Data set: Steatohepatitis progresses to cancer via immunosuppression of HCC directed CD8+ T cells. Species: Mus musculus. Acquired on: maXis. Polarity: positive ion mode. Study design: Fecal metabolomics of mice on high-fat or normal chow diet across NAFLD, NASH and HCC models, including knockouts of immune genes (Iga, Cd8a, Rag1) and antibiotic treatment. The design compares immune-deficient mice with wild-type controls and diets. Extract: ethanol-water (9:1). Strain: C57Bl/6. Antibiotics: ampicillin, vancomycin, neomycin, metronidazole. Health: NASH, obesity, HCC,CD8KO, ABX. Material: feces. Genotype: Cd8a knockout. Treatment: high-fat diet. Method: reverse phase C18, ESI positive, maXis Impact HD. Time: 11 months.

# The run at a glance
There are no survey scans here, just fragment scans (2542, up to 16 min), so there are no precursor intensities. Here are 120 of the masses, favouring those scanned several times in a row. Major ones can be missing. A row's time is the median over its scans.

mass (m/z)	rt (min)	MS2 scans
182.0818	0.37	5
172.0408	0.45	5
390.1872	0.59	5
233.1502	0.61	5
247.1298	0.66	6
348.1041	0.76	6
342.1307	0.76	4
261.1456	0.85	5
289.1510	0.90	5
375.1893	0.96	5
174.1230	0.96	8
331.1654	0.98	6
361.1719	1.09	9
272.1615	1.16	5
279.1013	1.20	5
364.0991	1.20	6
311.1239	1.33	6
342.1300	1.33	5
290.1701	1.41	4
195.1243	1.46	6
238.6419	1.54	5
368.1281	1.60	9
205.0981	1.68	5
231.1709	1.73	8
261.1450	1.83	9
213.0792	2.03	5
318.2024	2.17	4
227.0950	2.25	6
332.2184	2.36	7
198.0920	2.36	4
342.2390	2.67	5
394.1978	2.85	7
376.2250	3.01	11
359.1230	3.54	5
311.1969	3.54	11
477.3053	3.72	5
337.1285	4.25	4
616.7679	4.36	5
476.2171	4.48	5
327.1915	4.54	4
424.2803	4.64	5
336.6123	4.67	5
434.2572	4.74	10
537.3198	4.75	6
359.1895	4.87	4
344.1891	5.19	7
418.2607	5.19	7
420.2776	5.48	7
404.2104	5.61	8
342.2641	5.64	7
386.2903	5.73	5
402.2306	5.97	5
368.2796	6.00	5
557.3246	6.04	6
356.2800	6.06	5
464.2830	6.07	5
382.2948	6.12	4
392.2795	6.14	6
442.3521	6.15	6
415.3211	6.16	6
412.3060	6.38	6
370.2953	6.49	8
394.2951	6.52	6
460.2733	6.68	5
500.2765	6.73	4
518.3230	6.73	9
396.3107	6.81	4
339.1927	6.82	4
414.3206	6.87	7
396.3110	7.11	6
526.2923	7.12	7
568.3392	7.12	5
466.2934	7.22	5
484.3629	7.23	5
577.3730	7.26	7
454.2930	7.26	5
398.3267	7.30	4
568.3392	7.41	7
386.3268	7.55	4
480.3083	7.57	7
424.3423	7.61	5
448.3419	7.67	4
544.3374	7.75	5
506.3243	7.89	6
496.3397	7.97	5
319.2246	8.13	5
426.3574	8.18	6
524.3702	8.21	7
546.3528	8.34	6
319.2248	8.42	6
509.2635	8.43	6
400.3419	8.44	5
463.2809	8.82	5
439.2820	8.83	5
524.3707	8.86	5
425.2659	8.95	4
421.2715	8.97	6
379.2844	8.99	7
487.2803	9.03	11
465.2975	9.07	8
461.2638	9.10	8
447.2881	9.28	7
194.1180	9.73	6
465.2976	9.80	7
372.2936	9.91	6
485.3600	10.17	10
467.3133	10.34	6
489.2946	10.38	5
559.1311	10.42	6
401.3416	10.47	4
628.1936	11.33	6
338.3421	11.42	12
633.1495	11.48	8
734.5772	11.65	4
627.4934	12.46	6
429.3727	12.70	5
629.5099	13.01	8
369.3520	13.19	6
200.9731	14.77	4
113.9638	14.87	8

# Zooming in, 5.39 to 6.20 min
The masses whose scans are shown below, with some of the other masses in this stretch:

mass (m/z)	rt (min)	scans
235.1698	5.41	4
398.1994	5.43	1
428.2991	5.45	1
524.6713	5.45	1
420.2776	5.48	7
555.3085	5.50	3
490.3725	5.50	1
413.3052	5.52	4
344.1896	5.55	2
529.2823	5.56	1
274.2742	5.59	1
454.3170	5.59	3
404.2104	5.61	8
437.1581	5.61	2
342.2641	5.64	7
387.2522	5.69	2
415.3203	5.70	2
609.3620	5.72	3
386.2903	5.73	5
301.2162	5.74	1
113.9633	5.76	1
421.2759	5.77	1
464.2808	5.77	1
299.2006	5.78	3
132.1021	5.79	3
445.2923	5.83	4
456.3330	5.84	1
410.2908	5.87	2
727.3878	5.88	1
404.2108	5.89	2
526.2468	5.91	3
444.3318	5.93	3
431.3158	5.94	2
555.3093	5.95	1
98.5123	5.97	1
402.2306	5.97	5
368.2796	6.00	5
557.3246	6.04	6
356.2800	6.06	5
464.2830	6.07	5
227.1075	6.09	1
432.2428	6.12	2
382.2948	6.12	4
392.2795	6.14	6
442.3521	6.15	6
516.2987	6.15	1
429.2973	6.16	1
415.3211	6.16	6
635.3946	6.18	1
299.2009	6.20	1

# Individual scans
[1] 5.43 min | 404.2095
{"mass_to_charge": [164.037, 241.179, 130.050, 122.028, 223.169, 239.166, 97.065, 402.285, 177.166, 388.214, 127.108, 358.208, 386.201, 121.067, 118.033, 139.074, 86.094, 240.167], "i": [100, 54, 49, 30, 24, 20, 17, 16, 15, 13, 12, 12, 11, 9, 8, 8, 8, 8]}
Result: Ion C19H34NO6S+, likely [M+H]+ of C19H33NO6S; structure open. Confidence 0.94. Class: Carboxylic acids and derivatives.
Annotated peaks:
  386.201 C19H32NO5S+ loss of H2O
  358.208 C18H32NO4S+ loss of CH2O2
  241.179 C14H25O3+ loss of C5H9NO3S
  239.166 C14H23O3+ loss of C5H11NO3S
  223.169 C14H23O2+ loss of C5H11NO4S
  177.166 C13H21+
  164.037 C5H10NO3S+
  139.074 C8H11O2+
  130.050 C5H8NO3+
  122.028 C3H8NO2S+
  121.067 C5H13OS+
  118.033 C4H8NOS+
  97.065 C6H9O+

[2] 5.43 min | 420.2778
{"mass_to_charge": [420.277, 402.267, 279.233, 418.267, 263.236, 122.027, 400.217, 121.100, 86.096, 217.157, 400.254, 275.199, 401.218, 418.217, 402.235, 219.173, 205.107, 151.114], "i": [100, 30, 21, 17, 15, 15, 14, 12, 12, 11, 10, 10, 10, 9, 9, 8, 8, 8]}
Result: Ion C21H42NO5S+, likely [M+H]+ of C21H41NO5S; structure open. A better scan would help confirm this. Confidence 0.77.
Annotated peaks:
  420.277 precursor
  402.267 C21H40NO4S+ loss of H2O
  279.233 C18H31O2+
  275.199 C18H27O2+
  263.236 C18H31O+
  219.173 C15H23O+
  217.157 C15H21O+
  205.107 C9H17O5+
  122.027 C3H8NO2S+
  121.100 C9H13+
  86.096 C5H12N+

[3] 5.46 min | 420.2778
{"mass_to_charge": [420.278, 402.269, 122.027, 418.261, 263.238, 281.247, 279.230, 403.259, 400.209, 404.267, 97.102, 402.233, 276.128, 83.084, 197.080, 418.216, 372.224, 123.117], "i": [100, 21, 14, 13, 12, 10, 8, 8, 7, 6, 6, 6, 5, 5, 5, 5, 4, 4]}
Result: Ion formula probably C21H42NO5S+. Confidence 0.58.
Annotated peaks:
  420.278 precursor
  402.269 C21H40NO4S+ loss of H2O
  372.224 C19H34NO4S+
  281.247 C18H33O2+ loss of C3H9NO3S
  279.230 C18H31O2+
  276.128 C12H22NO4S+ loss of C9H20O
  263.238 C18H31O+
  197.080 C10H13O4+
  123.117 C9H15+
  122.027 C3H8NO2S+
  97.102 C7H13+
  83.084 C6H11+

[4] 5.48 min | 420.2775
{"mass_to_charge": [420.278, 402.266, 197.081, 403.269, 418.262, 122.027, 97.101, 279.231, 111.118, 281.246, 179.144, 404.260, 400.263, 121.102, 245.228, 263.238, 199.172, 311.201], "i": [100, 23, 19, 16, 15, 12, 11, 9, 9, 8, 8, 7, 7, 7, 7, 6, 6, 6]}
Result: Ion C21H42NO5S+, likely [M+H]+ of C21H41NO5S; structure open. A better scan would help confirm this. Confidence 0.72.
Annotated peaks:
  420.278 precursor
  402.266 C21H40NO4S+ loss of H2O
  311.201 C18H31O2S+
  281.246 C18H33O2+ loss of C3H9NO3S
  279.231 C18H31O2+
  263.238 C18H31O+
  197.081 C10H13O4+
  179.144 C12H19O+
  122.027 C3H8NO2S+
  121.102 C9H13+
  111.118 C8H15+
  97.101 C7H13+

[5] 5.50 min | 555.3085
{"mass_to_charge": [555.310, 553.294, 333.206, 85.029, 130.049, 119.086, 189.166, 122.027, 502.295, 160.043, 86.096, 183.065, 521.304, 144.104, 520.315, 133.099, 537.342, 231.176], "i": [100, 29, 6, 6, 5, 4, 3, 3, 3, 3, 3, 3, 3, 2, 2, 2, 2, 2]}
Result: Small ions: 144.104 C7H14NO2+, 119.086 C9H11+, 86.096 C5H12N+, 85.029 C4H5O2+. Formula: undetermined. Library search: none.

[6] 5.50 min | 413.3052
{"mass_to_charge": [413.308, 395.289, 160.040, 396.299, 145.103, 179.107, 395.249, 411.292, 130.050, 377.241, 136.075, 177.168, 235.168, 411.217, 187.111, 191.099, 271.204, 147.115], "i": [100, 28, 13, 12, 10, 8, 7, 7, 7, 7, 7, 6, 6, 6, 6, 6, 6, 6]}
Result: Ion formula probably C27H41O3+.

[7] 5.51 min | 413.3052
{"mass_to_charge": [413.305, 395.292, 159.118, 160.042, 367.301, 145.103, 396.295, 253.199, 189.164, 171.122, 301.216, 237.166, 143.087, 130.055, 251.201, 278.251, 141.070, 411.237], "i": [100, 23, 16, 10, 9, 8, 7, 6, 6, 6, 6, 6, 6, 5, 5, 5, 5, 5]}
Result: Ion formula C27H41O3+; adduct and structure open.

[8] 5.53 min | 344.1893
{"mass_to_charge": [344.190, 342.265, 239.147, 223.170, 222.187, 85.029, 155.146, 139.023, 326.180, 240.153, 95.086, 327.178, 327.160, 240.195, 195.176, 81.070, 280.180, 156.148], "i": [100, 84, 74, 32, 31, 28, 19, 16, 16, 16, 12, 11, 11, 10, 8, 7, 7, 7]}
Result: Ion C17H30NO4S+, likely [M+H]+ of C17H29NO4S; structure open. A better scan would help confirm this. Confidence 0.73.
Annotated peaks:
  344.190 precursor
  327.160 C17H27O4S+ loss of NH3
  326.180 C17H28NO3S+ loss of H2O
  240.195 C14H26NO2+ loss of C3H4O2S
  239.147 C14H23OS+ loss of C3H7NO3
  223.170 C14H23O2+ loss of C3H7NO2S
  222.187 C14H24NO+ loss of C3H6O3S
  195.176 C13H23O+ loss of C4H7NO3S
  95.086 C7H11+
  85.029 C4H5O2+
  81.070 C6H9+

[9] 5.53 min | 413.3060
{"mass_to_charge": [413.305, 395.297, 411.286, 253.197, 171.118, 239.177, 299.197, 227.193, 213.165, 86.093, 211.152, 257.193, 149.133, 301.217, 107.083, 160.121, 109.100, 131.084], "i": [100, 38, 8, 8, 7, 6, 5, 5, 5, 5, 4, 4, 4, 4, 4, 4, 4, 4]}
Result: Ion formula probably C27H41O3+. Confidence 0.87. Class: Steroids and steroid derivatives.
Annotated peaks:
  413.305 precursor
  395.297 C27H39O2+ loss of H2O
  301.217 C20H29O2+ loss of C7H12O
  299.197 C20H27O2+ loss of C7H14O
  257.193 C18H25O+ loss of C9H16O2
  253.197 C19H25+ loss of C8H16O3
  239.177 C18H23+ loss of C9H18O3
  213.165 C16H21+
  171.118 C13H15+
  149.133 C11H17+
  131.084 C10H11+
  109.100 C8H13+

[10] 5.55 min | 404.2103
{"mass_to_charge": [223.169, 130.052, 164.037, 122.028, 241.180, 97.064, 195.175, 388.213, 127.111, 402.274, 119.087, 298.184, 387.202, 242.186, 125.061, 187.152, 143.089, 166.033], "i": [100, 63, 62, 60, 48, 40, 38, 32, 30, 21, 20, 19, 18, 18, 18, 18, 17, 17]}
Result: Ion formula probably C19H34NO6S+. A better scan would help confirm this. Confidence 0.81.
Annotated peaks:
  298.184 C16H28NO2S+ loss of C3H6O4
  241.180 C14H25O3+ loss of C5H9NO3S
  223.169 C14H23O2+ loss of C5H11NO4S
  195.175 C13H23O+
  187.152 C11H23S+
  164.037 C5H10NO3S+
  143.089 C8H15S+
  130.052 C5H8NO3+
  127.111 C8H15O+
  125.061 C7H9O2+
  122.028 C3H8NO2S+
  119.087 C9H11+
  97.064 C6H9O+

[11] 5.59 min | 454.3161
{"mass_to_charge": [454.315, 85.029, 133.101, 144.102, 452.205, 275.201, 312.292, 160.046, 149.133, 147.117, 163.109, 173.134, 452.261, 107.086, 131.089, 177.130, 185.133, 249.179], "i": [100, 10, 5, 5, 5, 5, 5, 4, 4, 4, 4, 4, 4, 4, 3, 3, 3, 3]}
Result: [M+H]+ of CAR 18:3;O2, C25H43NO6 (rule-based lipid annotation).
Annotated peaks:
  454.315 precursor
  312.292 C19H38NO2+ loss of C6H6O4
  275.201 C18H27O2+ loss of C7H17NO4
  185.133 C14H17+
  173.134 C13H17+
  149.133 C11H17+
  147.117 C11H15+
  144.102 C7H14NO2+
  133.101 C10H13+
  107.086 C8H11+
  85.029 C4H5O2+

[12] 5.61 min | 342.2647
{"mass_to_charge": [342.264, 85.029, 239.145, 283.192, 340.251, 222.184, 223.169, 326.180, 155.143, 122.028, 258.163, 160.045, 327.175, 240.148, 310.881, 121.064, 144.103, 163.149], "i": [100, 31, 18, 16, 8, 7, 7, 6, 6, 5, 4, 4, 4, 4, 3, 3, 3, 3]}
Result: Level 3: CAR 12:1 | C19H35NO4 | [M+H]+.
Annotated peaks:
  342.264 precursor
  283.192 C16H27O4+ loss of C3H9N
  223.169 C14H23O2+ loss of C5H13NO2
  222.184 C14H24NO+ loss of C5H12O3
  163.149 C12H19+ loss of C7H17NO4
  155.143 C10H19O+ loss of C9H17NO3
  144.103 C7H14NO2+ loss of C12H22O2
  121.064 C8H9O+
  85.029 C4H5O2+

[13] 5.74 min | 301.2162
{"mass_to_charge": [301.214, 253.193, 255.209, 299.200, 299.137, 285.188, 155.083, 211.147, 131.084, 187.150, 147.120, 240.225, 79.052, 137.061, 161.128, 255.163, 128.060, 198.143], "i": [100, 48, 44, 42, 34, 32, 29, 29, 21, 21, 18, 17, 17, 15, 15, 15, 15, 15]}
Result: Ion formula probably C20H29O2+.

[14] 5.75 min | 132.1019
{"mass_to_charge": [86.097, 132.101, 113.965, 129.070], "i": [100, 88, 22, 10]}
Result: Ion C6H14NO2+, likely [M+H]+ of C6H13NO2; structure open. Confidence 0.94. Class: Carboxylic acids and derivatives.
Annotated peaks:
  132.101 precursor
  86.097 C5H12N+ loss of CH2O2
Possible structures for C6H13NO2 [M+H]+ (probability):
  0.34 Isoleucine, CCC(C)C(N)C(=O)O
  0.04 Leucine, CC(C)CC(N)C(=O)O
  0.62 something else

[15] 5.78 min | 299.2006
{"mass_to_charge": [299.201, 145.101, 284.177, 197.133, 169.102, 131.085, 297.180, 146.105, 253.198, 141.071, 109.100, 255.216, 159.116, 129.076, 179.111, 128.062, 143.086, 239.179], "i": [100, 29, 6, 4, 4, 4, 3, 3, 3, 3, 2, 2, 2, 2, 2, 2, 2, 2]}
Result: Ion formula C20H27O2+; adduct and structure open. Confidence 1.00.
Annotated peaks:
  299.201 precursor
  253.198 C19H25+ loss of CH2O2
  239.179 C18H23+ loss of C2H4O2
  197.133 C15H17+ loss of C5H10O2
  169.102 C13H13+ loss of C7H14O2
  159.116 C12H15+ loss of C8H12O2
  145.101 C11H13+ loss of C9H14O2
  143.086 C11H11+ loss of C9H16O2
  141.071 C11H9+ loss of C9H18O2
  131.085 C10H11+ loss of C10H16O2
  109.100 C8H13+ loss of C12H14O2

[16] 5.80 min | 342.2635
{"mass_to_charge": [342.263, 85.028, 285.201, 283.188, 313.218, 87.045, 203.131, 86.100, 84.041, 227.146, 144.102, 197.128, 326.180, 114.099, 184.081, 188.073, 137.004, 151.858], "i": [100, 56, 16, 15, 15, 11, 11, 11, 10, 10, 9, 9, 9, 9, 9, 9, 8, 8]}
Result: Level 3: CAR 12:1 | C19H35NO4 | [M+H]+.
Annotated peaks:
  342.263 precursor
  283.188 C16H27O4+ loss of C3H9N
  144.102 C7H14NO2+ loss of C12H22O2
  87.045 C4H7O2+
  85.028 C4H5O2+

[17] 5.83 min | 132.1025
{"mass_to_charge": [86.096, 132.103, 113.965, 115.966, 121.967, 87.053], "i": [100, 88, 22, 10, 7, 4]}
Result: Ion C6H14NO2+, likely [M+H]+ of C6H13NO2; structure open. Confidence 0.94. Class: Carboxylic acids and derivatives.
Annotated peaks:
  132.103 precursor
  86.096 C5H12N+ loss of CH2O2
Possible structures for C6H13NO2 [M+H]+ (probability):
  0.34 Isoleucine, CCC(C)C(N)C(=O)O
  0.05 Leucine, CC(C)CC(N)C(=O)O
  0.61 something else

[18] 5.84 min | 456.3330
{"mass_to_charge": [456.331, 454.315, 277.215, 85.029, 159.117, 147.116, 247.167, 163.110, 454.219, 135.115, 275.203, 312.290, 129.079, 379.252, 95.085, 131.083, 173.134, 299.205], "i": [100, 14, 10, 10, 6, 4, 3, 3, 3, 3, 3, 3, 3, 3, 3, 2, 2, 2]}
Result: Level 3: CAR 18:2;O2 | C25H45NO6 | [M+H]+.
Annotated peaks:
  456.331 precursor
  312.290 C19H38NO2+ loss of C6H8O4
  277.215 C18H29O2+ loss of C7H17NO4
  247.167 C16H23O2+
  173.134 C13H17+
  163.110 C11H15O+
  159.117 C12H15+
  147.116 C11H15+
  135.115 C10H15+
  95.085 C7H11+
  85.029 C4H5O2+

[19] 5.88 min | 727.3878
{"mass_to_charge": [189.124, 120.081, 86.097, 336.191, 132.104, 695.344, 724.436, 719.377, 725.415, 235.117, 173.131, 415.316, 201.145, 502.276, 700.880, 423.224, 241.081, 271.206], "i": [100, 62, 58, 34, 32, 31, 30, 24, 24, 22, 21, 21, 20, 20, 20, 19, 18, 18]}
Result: Small ions: 86.097 C5H12N+. Formula: undetermined. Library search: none.

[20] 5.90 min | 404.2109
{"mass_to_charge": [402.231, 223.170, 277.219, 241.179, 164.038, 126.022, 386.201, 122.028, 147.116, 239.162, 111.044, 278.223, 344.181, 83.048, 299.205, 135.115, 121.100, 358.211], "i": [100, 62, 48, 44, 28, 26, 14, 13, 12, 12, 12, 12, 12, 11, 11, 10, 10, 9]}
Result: Ion formula probably C19H34NO6S+. Confidence 0.60.
Annotated peaks:
  386.201 C19H32NO5S+ loss of H2O
  299.205 C17H31O2S+ loss of C2H3NO4
  241.179 C14H25O3+ loss of C5H9NO3S
  239.162 C14H23O3+ loss of C5H11NO3S
  223.170 C14H23O2+ loss of C5H11NO4S
  164.038 C5H10NO3S+
  147.116 C11H15+
  135.115 C10H15+
  126.022 C2H8NO3S+
  122.028 C3H8NO2S+
  121.100 C9H13+
  111.044 C6H7O2+
  83.048 C5H7O+

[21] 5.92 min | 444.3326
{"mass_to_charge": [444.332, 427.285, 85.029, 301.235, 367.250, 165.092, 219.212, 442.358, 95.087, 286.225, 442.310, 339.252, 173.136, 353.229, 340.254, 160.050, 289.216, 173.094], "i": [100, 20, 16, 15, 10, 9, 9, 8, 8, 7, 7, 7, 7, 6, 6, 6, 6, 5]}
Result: Small ions: 95.087 C7H11+, 85.029 C4H5O2+. Formula: undetermined. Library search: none.

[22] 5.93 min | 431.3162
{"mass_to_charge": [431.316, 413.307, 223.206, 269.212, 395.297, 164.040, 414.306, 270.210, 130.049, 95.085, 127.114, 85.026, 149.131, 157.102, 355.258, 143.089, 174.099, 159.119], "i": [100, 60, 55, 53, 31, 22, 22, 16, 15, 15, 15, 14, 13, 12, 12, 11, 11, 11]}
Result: Ion formula probably C27H43O4+. Confidence 0.83.
Annotated peaks:
  431.316 precursor
  413.307 C27H41O3+ loss of H2O
  395.297 C27H39O2+ loss of 2 H2O
  269.212 C16H29O3+ loss of C11H14O
  223.206 C15H27O+
  157.102 C12H13+
  149.131 C11H17+
  95.085 C7H11+

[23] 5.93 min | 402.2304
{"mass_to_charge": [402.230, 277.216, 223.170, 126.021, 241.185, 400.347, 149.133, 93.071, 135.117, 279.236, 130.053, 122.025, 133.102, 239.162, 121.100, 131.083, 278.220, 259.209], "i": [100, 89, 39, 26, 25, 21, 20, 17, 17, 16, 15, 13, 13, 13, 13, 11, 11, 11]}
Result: Ion formula C20H36NO5S+; adduct and structure open. A better scan would help confirm this. Confidence 0.92.
Annotated peaks:
  402.230 precursor
  277.216 C18H29O2+ loss of C2H7NO3S
  259.209 C15H31OS+ loss of C5H5NO4
  239.162 C14H23O3+ loss of C6H13NO2S
  223.170 C14H23O2+ loss of C6H13NO3S
  149.133 C11H17+
  135.117 C10H15+
  133.102 C10H13+
  126.021 C2H8NO3S+
  122.025 C6H4NO2+
  121.100 C9H13+
  93.071 C7H9+

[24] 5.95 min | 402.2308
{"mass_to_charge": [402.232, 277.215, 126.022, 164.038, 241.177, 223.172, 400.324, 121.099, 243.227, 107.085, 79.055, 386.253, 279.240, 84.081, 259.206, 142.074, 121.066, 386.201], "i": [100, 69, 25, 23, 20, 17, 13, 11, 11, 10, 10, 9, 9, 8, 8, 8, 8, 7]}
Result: Ion formula C20H36NO5S+; adduct and structure open. A better scan would help confirm this. Confidence 0.92.
Annotated peaks:
  402.232 precursor
  386.201 C19H32NO5S+ loss of CH4
  277.215 C18H29O2+ loss of C2H7NO3S
  164.038 C5H10NO3S+
  126.022 C2H8NO3S+
  107.085 C8H11+
  84.081 C5H10N+
  79.055 C6H7+

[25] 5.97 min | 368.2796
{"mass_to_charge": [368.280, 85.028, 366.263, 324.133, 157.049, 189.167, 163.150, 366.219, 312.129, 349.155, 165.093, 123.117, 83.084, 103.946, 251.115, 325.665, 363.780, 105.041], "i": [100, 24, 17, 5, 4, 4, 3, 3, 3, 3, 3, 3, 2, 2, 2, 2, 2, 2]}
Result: Ion formula probably C21H38NO4+.

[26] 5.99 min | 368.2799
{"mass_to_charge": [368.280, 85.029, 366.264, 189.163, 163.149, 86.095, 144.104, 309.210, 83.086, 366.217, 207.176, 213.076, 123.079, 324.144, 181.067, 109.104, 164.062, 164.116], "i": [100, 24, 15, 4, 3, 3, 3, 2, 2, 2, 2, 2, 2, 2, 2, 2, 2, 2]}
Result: Ion formula probably C21H38NO4+. Confidence 0.89. Class: Fatty Acyls.
Annotated peaks:
  368.280 precursor
  207.176 C14H23O+ loss of C7H15NO3
  189.163 C14H21+ loss of C7H17NO4
  163.149 C12H19+
  123.079 C8H11O+
  86.095 C5H12N+
  85.029 C4H5O2+
  83.086 C6H11+

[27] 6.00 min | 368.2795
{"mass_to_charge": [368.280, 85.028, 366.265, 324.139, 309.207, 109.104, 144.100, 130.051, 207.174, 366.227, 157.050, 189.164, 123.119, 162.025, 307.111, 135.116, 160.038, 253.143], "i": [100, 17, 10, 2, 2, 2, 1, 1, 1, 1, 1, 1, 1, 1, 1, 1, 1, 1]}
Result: [M+H]+ of CAR 14:2, C21H37NO4 (rule-based lipid annotation).
Annotated peaks:
  368.280 precursor
  309.207 C18H29O4+ loss of C3H9N
  253.143 C14H21O4+ loss of C7H17N
  207.174 C14H23O+ loss of C7H15NO3
  189.164 C14H21+ loss of C7H17NO4
  157.050 C7H9O4+
  144.100 C7H14NO2+
  135.116 C10H15+
  130.051 C5H8NO3+
  85.028 C4H5O2+

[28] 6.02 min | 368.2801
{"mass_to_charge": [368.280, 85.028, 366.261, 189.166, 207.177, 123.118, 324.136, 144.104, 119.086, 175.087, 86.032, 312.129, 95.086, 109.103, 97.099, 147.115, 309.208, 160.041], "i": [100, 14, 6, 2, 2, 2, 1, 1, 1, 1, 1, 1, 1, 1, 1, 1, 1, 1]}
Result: CAR 14:2, C21H37NO4, [M+H]+; acylcarnitine by its class-specific fragments.
Annotated peaks:
  368.280 precursor
  309.208 C18H29O4+ loss of C3H9N
  147.115 C11H15+
  123.118 C9H15+
  119.086 C9H11+
  95.086 C7H11+
  85.028 C4H5O2+

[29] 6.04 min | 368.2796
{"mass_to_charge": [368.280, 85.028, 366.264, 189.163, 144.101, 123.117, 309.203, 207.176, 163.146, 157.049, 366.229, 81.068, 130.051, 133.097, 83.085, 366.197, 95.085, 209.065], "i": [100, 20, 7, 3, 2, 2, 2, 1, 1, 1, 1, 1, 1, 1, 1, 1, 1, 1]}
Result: Fragments are those of a acylcarnitine. Mass fits CAR 14:2, C21H37NO4, as [M+H]+. The chain is known only by its carbons and double bonds.
Annotated peaks:
  368.280 precursor
  309.203 C18H29O4+ loss of C3H9N
  207.176 C14H23O+ loss of C7H15NO3
  189.163 C14H21+ loss of C7H17NO4
  163.146 C12H19+
  157.049 C7H9O4+
  144.101 C7H14NO2+
  130.051 C5H8NO3+
  123.117 C9H15+
  85.028 C4H5O2+
  83.085 C6H11+
  81.068 C6H9+

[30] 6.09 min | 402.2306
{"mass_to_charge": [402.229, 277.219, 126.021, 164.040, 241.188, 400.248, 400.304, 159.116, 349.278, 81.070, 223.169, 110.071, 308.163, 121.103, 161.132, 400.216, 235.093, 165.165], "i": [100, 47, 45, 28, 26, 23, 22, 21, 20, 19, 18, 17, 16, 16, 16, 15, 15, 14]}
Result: Ion formula C20H36NO5S+; adduct and structure open. A better scan would help confirm this. Confidence 0.90.
Annotated peaks:
  402.229 precursor
  223.169 C14H23O2+ loss of C6H13NO3S
  165.165 C12H21+
  161.132 C12H17+
  159.116 C12H15+
  126.021 C2H8NO3S+
  81.070 C6H9+

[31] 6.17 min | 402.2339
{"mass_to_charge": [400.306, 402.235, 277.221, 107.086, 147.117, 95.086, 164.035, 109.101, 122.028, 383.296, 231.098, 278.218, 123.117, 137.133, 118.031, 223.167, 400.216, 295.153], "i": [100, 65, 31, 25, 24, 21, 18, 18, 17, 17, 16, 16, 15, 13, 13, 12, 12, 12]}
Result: Ion formula probably C20H36NO5S+. A better scan would help confirm this. Confidence 0.72.
Annotated peaks:
  402.235 precursor
  295.153 C16H23O5+
  277.221 C15H33O2S+ loss of C5H3NO3
  223.167 C14H23O2+ loss of C6H13NO3S
  164.035 C8H6NO3+
  147.117 C11H15+
  137.133 C10H17+
  123.117 C9H15+
  122.028 C3H8NO2S+
  118.031 C4H8NOS+
  109.101 C8H13+
  107.086 C8H11+
  95.086 C7H11+

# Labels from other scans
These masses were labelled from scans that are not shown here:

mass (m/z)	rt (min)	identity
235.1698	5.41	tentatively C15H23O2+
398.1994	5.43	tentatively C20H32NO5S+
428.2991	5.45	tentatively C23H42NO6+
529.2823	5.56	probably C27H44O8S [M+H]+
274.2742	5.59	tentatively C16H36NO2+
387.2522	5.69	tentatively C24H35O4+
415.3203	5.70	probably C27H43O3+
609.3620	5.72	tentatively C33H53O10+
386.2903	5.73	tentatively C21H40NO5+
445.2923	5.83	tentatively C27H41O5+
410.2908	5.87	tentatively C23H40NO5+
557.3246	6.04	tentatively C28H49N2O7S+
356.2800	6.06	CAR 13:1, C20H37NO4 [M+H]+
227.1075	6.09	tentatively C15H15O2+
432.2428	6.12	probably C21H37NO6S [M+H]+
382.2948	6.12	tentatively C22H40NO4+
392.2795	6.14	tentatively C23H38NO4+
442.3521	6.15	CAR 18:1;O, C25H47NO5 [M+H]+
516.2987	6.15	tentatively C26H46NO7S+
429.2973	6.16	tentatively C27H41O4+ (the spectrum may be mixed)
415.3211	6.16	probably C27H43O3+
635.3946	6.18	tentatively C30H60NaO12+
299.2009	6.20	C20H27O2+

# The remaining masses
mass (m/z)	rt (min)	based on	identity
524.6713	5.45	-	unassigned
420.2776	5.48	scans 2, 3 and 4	probably C21H41NO5S [M+H]+
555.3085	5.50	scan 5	unassigned
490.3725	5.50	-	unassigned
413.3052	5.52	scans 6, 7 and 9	tentatively C27H41O3+
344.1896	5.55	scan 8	probably C17H29NO4S [M+H]+
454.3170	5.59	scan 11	CAR 18:3;O2, C25H43NO6 [M+H]+
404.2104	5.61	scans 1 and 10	probably C19H33NO6S [M+H]+
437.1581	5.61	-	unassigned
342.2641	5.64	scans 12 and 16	CAR 12:1, C19H35NO4 [M+H]+
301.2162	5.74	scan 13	tentatively C20H29O2+
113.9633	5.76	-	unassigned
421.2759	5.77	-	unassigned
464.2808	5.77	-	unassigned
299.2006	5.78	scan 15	C20H27O2+
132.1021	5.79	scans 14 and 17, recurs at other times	probably C6H13NO2 [M+H]+ (perhaps background, or a peak's tail)
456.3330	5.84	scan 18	CAR 18:2;O2, C25H45NO6 [M+H]+
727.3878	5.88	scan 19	unassigned
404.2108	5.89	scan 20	tentatively C19H34NO6S+
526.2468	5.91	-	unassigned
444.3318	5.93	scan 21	unassigned
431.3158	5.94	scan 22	tentatively C27H43O4+
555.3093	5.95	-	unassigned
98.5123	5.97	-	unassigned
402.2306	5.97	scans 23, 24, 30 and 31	probably C20H36NO5S+
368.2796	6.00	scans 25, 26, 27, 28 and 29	CAR 14:2, C21H37NO4 [M+H]+
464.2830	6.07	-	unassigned